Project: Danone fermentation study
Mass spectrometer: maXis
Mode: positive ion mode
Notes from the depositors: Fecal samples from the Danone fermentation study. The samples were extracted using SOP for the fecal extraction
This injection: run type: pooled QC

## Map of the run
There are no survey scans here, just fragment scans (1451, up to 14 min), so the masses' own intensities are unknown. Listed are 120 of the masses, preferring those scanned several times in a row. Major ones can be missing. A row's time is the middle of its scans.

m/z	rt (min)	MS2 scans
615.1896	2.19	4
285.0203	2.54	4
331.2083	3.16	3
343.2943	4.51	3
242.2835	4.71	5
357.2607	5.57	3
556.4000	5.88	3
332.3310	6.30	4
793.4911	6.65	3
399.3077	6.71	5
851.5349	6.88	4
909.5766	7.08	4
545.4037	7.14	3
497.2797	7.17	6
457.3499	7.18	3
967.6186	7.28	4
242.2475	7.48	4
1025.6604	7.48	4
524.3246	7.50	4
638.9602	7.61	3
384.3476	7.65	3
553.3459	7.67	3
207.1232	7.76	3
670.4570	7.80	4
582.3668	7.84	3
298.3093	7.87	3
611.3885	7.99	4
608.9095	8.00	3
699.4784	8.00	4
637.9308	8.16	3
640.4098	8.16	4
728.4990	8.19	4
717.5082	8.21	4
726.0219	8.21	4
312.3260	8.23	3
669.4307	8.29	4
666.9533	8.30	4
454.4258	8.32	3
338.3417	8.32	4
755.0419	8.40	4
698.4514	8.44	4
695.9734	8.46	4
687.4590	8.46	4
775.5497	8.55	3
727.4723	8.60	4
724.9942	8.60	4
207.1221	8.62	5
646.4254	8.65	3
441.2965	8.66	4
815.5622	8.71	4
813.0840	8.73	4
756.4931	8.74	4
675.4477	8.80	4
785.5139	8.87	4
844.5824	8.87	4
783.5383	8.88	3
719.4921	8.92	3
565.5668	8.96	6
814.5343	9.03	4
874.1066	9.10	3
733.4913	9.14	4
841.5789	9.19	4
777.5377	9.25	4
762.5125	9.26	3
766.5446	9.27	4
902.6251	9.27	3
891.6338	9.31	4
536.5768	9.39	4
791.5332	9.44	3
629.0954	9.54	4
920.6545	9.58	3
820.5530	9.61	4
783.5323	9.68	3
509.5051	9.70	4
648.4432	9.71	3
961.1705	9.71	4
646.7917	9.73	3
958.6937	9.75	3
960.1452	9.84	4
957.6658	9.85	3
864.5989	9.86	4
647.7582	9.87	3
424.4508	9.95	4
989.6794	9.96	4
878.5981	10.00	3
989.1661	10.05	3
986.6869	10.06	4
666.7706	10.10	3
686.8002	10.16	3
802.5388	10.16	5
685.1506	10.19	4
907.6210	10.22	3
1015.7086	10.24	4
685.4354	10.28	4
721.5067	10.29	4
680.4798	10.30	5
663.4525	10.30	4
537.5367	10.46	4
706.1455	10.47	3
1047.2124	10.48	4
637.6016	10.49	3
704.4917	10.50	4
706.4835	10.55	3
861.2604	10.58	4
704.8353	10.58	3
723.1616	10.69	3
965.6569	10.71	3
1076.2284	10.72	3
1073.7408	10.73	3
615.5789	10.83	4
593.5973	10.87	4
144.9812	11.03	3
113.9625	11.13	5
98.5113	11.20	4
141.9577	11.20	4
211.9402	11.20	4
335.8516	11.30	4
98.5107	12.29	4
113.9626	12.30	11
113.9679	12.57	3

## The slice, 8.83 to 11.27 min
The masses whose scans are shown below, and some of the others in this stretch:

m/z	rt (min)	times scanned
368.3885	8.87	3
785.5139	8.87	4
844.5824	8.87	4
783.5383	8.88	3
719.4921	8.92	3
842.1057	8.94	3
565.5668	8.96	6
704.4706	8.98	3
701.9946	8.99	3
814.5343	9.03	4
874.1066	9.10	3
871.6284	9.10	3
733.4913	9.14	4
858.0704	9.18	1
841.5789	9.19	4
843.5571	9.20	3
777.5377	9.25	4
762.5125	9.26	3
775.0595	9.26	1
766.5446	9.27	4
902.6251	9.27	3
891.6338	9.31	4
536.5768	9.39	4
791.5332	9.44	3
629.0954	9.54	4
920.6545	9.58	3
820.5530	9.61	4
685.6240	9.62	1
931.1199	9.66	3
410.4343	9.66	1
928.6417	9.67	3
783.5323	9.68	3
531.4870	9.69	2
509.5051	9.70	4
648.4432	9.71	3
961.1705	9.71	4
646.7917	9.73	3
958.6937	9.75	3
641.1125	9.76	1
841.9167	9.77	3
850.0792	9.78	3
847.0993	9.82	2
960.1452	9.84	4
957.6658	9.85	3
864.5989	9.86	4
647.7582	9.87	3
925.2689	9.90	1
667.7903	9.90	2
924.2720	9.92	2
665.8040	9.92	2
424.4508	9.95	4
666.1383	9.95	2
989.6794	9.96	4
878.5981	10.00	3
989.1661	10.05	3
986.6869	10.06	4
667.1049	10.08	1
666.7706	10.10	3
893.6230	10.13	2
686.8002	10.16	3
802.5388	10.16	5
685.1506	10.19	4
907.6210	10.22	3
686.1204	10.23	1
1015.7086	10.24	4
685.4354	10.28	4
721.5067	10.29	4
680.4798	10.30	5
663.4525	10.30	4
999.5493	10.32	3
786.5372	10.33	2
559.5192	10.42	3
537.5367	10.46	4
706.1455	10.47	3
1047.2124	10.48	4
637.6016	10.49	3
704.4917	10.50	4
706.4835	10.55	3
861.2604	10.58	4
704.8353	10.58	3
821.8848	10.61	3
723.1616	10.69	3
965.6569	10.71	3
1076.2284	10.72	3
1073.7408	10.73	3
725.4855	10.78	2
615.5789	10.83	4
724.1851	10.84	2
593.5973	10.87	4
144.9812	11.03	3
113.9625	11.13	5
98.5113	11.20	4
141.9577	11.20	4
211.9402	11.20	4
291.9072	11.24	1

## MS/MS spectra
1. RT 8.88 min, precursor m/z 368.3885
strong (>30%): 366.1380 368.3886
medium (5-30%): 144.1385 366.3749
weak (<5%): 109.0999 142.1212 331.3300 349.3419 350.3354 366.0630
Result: Tentative composition C24H50NO+.

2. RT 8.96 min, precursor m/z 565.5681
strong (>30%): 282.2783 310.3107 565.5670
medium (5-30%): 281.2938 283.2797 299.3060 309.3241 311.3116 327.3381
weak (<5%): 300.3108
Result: Likely N-[2-(hexadecanoylamino)ethyl]octadecanamide, CCCCCCCCCCCCCCCCCC(=O)NCCNC(=O)CCCCCCCCCCCCCCC or a close isomer (C36H72N2O2, [M+H]+). (p = 0.73).
Peak formulas, by exact mass: m/z 281.2938 C18H37N2+; m/z 282.2783 C18H36NO+; m/z 299.3060 C18H39N2O+; m/z 310.3107 C20H40NO+; m/z 327.3381 C20H43N2O+; m/z 565.5670 C36H73N2O2+ precursor

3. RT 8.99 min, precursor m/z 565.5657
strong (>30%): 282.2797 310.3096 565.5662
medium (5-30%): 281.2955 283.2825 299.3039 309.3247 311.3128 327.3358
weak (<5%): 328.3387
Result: Likely N-[2-(hexadecanoylamino)ethyl]octadecanamide, CCCCCCCCCCCCCCCCCC(=O)NCCNC(=O)CCCCCCCCCCCCCCC or a close isomer (C36H72N2O2, [M+H]+). (p = 0.73).
Peak formulas, by exact mass: m/z 281.2955 C18H37N2+; m/z 282.2797 C18H36NO+; m/z 299.3039 C18H39N2O+; m/z 309.3247 C20H41N2+; m/z 310.3096 C20H40NO+; m/z 327.3358 C20H43N2O+; m/z 565.5662 C36H73N2O2+ precursor

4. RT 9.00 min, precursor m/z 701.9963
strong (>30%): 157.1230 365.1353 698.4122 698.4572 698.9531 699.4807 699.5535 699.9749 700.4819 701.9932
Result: Low-mass fragments fit 157.1230 C9H17O2+.

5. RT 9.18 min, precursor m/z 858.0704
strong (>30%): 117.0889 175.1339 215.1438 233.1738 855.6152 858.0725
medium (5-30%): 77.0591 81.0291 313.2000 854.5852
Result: Low-mass fragments fit 77.0591 C3H9O2+.

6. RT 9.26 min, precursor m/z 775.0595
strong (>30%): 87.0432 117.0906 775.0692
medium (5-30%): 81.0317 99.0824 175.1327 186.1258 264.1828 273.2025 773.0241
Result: Low-mass fragments fit 87.0432 C4H7O2+.

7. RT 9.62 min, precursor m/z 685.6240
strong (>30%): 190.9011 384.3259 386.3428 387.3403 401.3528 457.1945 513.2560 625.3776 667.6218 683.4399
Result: Tentative composition C44H81N2O3+.

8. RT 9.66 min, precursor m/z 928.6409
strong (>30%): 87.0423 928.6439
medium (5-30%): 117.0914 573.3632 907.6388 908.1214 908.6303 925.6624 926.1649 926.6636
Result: Losses from the precursor: HF to 908.6303. Low-mass fragments fit 117.0914 C6H13O2+.

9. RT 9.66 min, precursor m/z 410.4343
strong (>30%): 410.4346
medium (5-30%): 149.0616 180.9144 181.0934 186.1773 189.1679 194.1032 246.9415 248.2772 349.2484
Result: Tentative composition C27H56NO+. A better scan would help confirm this.

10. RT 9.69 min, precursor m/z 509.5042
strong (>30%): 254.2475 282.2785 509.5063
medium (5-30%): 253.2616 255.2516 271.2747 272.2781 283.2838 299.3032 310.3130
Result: Tentatively N-[2-(tetradecanoylamino)ethyl]hexadecanamide, CCCCCCCCCCCCCCCC(=O)NCCNC(=O)CCCCCCCCCCCCC or a related isomer (C32H64N2O2, [M+H]+). A better scan would help confirm this. (p = 0.61).
Peak formulas, by exact mass: m/z 254.2475 C16H32NO+; m/z 271.2747 C16H35N2O+; m/z 282.2785 C18H36NO+; m/z 509.5063 C32H65N2O2+ precursor

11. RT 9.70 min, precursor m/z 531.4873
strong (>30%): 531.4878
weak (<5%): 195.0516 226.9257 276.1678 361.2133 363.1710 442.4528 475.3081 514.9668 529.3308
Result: Elutes with scan 10, and together they fit one molecule, C32H64N2O2, as [M+H]+ there and [M+Na]+ here. The ion is then C32H64N2NaO2+.

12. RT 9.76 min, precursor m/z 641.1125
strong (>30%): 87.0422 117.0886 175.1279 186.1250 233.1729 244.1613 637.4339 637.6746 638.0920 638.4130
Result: Tentative composition C30H25O16+. A better scan would help confirm this. Some main peaks are unassigned, so the spectrum may be mixed.

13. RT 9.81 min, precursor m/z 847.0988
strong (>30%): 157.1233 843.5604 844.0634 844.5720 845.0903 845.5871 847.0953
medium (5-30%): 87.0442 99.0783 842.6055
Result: Low-mass fragments fit 87.0442 C4H7O2+.

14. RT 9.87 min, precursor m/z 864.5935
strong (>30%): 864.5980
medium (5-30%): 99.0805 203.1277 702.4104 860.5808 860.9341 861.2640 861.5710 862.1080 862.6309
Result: Low-mass fragments fit 99.0805 C6H11O+.

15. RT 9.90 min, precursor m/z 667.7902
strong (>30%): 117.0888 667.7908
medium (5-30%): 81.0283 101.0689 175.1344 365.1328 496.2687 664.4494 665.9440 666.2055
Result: Reads as inorganic or metal-containing ion. A better scan would help confirm this. (p = 0.77)

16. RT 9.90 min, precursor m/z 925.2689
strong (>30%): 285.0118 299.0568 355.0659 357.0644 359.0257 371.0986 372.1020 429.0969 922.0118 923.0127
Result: Reads as siloxane background ion. (p = 0.95)

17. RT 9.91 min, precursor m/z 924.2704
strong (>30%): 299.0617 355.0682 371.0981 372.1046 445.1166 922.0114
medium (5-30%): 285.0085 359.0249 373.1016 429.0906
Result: Reads as siloxane background ion. A better scan would help confirm this. (p = 0.93)

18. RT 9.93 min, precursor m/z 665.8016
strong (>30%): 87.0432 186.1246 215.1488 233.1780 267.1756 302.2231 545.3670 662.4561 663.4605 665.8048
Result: Reads as inorganic or metal-containing ion. A better scan would help confirm this. (p = 0.75)

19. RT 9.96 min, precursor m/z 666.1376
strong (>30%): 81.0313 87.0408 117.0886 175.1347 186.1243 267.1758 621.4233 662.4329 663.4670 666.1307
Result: Reads as inorganic or metal-containing ion. A better scan would help confirm this. (p = 0.76)

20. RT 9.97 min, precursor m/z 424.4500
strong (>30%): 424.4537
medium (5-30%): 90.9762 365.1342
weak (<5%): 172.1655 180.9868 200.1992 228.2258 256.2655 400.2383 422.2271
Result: Tentative composition C28H58NO+. A better scan would help confirm this.

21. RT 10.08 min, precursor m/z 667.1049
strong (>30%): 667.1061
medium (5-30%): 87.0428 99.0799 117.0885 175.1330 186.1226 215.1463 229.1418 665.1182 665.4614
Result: Reads as inorganic or metal-containing ion. A better scan would help confirm this. (p = 0.78)

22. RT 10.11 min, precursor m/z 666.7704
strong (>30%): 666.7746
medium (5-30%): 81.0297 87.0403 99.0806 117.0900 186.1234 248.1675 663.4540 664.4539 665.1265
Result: Reads as inorganic or metal-containing ion. A better scan would help confirm this. (p = 0.62)

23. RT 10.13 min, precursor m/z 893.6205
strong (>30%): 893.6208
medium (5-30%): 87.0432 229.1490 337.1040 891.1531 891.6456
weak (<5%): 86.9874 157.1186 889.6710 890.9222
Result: Low-mass fragments fit 87.0432 C4H7O2+.

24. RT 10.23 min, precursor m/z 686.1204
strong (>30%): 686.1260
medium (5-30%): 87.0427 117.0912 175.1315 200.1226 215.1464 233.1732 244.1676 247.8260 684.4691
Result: Low-mass fragments fit 117.0912 C6H13O2+.

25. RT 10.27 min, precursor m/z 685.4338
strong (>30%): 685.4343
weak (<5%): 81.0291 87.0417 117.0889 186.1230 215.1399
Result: The ion is C42H63NaO4P+. This ion alone may not settle the call.

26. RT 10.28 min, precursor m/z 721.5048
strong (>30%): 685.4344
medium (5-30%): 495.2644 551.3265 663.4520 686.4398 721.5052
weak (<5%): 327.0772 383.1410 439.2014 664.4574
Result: Tentative composition C44H70N2O4P+. This ion alone may not settle the call. Some main peaks are unassigned, so the spectrum may be mixed.

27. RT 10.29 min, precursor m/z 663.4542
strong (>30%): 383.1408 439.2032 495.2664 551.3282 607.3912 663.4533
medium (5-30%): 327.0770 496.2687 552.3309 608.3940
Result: Putatively Tris(2,4-di-tert-butylphenyl)phosphate (C42H63O4P, [M+H]+): C(C)(C)(C)c1cc(C(C)(C)C)ccc1OP(=O)(Oc1ccc(C(C)(C)C)cc1C(C)(C)C)Oc1ccc(C(C)(C)C)cc1C(C)(C)C.
Peak formulas, by exact mass: m/z 327.0770 C18H16O4P+; m/z 383.1408 C22H24O4P+; m/z 439.2032 C26H32O4P+; m/z 495.2664 C30H40O4P+; m/z 551.3282 C34H48O4P+; m/z 607.3912 C38H56O4P+ loss of C4H8; m/z 663.4533 C42H64O4P+ precursor

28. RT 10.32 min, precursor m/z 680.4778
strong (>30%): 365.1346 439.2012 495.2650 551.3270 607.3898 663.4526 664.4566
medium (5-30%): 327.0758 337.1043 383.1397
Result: Comes out with scan 27, and the two masses fit one molecule, C42H63O4P, as [M+H]+ there and [M+NH4]+ here. Likely Tris(2,4-di-tert-butylphenyl)phosphate, CC(C)(C)c1ccc(OP(=O)(Oc2ccc(C(C)(C)C)cc2C(C)(C)C)Oc2ccc(C(C)(C)C)cc2C(C)(C)C)c(C(C)(C)C)c1 (C42H63O4P, [M+NH4]+). (p = 0.77). Class: Organic phosphoric acids and derivatives.
Peak formulas, by exact mass: m/z 327.0758 C18H16O4P+; m/z 383.1397 C22H24O4P+; m/z 439.2012 C26H32O4P+; m/z 495.2650 C30H40O4P+; m/z 551.3270 C34H48O4P+; m/z 607.3898 C38H56O4P+ loss of C4H11N; m/z 663.4526 C42H64O4P+ loss of NH3
Structure candidates for C42H63O4P [M+NH4]+, most likely first: Tris(2,4-di-tert-butylphenyl)phosphate, CC(C)(C)c1ccc(OP(=O)(Oc2ccc(C(C)(C)C)cc2C(C)(C)C)Oc2ccc(C(C)(C)C)cc2C(C)(C)C)c(C(C)(C)C)c1 0.77; none of these 0.23

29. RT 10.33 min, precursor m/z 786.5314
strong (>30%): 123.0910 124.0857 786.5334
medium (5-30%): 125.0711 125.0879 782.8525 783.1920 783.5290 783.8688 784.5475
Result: Low-mass fragments fit 125.0711 C6H9N2O+, 123.0910 C7H11N2+.

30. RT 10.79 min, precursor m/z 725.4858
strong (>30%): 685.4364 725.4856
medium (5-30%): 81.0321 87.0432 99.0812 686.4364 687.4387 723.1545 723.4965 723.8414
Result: Low-mass fragments fit 99.0812 C6H11O+, 87.0432 C4H7O2+.

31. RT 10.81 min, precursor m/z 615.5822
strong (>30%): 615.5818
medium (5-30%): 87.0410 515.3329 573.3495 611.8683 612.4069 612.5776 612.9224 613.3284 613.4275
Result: Tentative composition C38H76N2NaO2+. This ion alone may not settle the call.

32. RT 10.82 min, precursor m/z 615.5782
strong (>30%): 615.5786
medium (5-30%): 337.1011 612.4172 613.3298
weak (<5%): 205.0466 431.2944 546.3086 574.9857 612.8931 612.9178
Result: Tentative composition C38H76N2NaO2+. This ion alone may not settle the call.

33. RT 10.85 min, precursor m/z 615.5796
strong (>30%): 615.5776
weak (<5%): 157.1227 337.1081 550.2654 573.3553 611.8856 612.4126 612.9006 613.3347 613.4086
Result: Tentative composition C38H76N2NaO2+. This ion alone may not settle the call.

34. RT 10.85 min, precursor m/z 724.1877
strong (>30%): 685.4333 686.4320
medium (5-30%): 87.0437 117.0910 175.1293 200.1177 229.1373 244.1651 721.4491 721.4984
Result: Low-mass fragments fit 117.0910 C6H13O2+, 87.0437 C4H7O2+.

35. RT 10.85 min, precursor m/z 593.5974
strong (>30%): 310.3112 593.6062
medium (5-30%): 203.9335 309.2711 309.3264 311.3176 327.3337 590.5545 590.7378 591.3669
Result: Likely CCCCCCCCCCCCCCCCCC(=O)NCCNC(=O)CCCCCCCCCCCCCCCCC or a close isomer (C38H76N2O2, [M+H]+). (p = 0.71).
Peak formulas, by exact mass: m/z 309.3264 C20H41N2+; m/z 310.3112 C20H40NO+

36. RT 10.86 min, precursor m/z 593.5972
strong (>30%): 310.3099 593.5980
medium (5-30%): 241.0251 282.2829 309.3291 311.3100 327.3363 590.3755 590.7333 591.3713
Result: C38H77N2O2+; most likely C38H76N2O2 as [M+H]+. No structure assigned. (p = 0.79).
Peak formulas, by exact mass: m/z 310.3099 C20H40NO+; m/z 327.3363 C20H43N2O+; m/z 593.5980 C38H77N2O2+ precursor
Structure candidates for C38H76N2O2 [M+H]+, most likely first: CCCCCCCCCCCCCCCCCC(=O)NCCNC(=O)CCCCCCCCCCCCCCCCC 0.48; CC(C)CCCCCCCCCCCCCCC(=O)NCCNC(=O)CCCCCCCCCCCCCCC(C)C 0.11; none of these 0.41

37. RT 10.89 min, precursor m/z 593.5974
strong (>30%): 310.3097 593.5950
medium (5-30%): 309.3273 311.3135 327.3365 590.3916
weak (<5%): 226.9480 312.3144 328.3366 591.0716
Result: Tentatively CCCCCCCCCCCCCCCCCC(=O)NCCNC(=O)CCCCCCCCCCCCCCCCC or a related isomer (C38H76N2O2, [M+H]+). A better scan would help confirm this. (p = 0.65).
Peak formulas, by exact mass: m/z 309.3273 C20H41N2+; m/z 310.3097 C20H40NO+; m/z 327.3365 C20H43N2O+; m/z 593.5950 C38H77N2O2+ precursor

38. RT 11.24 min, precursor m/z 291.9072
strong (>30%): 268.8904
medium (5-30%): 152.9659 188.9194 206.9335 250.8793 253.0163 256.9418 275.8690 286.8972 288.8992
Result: Reads as inorganic or metal-containing ion. (p = 0.65)

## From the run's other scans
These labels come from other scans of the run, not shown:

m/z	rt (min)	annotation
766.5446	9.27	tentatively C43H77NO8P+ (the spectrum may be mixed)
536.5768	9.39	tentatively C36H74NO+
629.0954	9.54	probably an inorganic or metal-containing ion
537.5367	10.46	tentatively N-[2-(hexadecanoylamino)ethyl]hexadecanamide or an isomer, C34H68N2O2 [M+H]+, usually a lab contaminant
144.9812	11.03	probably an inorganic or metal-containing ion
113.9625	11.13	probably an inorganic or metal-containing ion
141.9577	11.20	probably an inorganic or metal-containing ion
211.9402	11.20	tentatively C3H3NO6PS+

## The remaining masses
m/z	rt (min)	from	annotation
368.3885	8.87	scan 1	tentatively C24H50NO+
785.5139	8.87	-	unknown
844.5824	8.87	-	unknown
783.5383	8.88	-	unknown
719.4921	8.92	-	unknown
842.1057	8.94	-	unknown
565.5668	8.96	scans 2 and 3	likely N-[2-(hexadecanoylamino)ethyl]octadecanamide or an isomer, C36H72N2O2 [M+H]+, usually a lab contaminant
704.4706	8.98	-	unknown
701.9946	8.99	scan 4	unknown
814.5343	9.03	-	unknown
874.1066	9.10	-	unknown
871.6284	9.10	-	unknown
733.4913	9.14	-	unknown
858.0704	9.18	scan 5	unknown
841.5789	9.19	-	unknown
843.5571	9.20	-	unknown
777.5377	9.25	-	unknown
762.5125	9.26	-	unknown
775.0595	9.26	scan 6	unknown
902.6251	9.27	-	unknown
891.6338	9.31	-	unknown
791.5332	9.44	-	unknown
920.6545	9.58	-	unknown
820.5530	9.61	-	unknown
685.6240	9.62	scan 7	tentatively C44H81N2O3+
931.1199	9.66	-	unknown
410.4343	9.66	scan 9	tentatively C27H56NO+
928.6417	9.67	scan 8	unknown
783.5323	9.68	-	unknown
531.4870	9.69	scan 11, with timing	probably [M+Na]+ of the molecule that gives 509.5051 (C32H64N2O2), usually a lab contaminant
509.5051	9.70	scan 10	tentatively N-[2-(tetradecanoylamino)ethyl]hexadecanamide or an isomer, C32H64N2O2 [M+H]+, usually a lab contaminant
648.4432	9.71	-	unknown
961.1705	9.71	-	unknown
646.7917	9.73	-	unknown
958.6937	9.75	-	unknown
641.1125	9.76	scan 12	tentatively C30H25O16+ (the spectrum may be mixed)
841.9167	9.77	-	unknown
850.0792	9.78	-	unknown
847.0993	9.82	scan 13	unknown
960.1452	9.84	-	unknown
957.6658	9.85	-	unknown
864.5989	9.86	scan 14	unknown
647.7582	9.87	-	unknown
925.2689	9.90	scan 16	probably a siloxane background ion
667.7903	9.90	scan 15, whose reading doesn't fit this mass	unknown
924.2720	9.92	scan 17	probably a siloxane background ion
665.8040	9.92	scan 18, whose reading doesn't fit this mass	unknown
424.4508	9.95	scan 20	tentatively C28H58NO+
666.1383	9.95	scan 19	probably an inorganic or metal-containing ion
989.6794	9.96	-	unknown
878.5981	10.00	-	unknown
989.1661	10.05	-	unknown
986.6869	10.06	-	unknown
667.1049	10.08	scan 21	probably an inorganic or metal-containing ion
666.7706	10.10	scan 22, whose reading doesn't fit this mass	unknown
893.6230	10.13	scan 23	unknown
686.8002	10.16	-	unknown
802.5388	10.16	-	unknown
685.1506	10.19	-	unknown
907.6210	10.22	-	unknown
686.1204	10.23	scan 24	unknown
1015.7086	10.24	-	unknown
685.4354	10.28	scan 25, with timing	probably [M+Na]+ of the molecule that gives 663.4525 (putatively Tris(2,4-di-tert-butylphenyl)phosphate), usually a lab contaminant
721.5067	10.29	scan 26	tentatively C44H70N2O4P+ (the spectrum may be mixed)
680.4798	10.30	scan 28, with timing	probably [M+NH4]+ of the molecule that gives 663.4525 (putatively Tris(2,4-di-tert-butylphenyl)phosphate), usually a lab contaminant
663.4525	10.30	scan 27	putatively Tris(2,4-di-tert-butylphenyl)phosphate, C42H63O4P [M+H]+, usually a lab contaminant
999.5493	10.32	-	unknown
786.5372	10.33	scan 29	unknown
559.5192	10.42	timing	probably [M+Na]+ of the molecule that gives 537.5367 (tentatively N-[2-(hexadecanoylamino)ethyl]hexadecanamide or an isomer), usually a lab contaminant
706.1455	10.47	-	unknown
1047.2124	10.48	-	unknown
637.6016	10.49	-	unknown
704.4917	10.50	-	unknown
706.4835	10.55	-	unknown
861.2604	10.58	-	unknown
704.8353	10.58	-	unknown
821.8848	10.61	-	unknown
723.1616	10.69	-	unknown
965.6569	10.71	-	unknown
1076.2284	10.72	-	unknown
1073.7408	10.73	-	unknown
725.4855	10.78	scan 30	unknown
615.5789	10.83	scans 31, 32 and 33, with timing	probably [M+Na]+ of the molecule that gives 593.5973 (C38H76N2O2), usually a lab contaminant
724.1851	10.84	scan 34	unknown
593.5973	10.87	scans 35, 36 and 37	likely CCCCCCCCCCCCCCCCCC(=O)NCCNC(=O)CCCCCCCCCCCCCCCCC or an isomer, C38H76N2O2 [M+H]+, usually a lab contaminant
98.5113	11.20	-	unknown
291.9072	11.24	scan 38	probably an inorganic or metal-containing ion

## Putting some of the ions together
- At 9.70 min, 2 masses probably come from one molecule, tentatively N-[2-(tetradecanoylamino)ethyl]hexadecanamide or an isomer (C32H64N2O2), usually a lab contaminant: 509.5051 [M+H]+ and 531.4870 [M+Na]+.
- At 10.30 min, 3 masses probably come from one molecule, putatively Tris(2,4-di-tert-butylphenyl)phosphate (C42H63O4P), usually a lab contaminant: 663.4525 [M+H]+, 685.4354 [M+Na]+ and 680.4798 [M+NH4]+.
- At 10.46 min, 2 masses probably come from one molecule, tentatively N-[2-(hexadecanoylamino)ethyl]hexadecanamide or an isomer (C34H68N2O2), usually a lab contaminant: 537.5367 [M+H]+ and 559.5192 [M+Na]+.
- At 10.87 min, 2 masses probably come from one molecule, likely CCCCCCCCCCCCCCCCCC(=O)NCCNC(=O)CCCCCCCCCCCCCCCCC or an isomer (C38H76N2O2), usually a lab contaminant: 593.5973 [M+H]+ and 615.5789 [M+Na]+.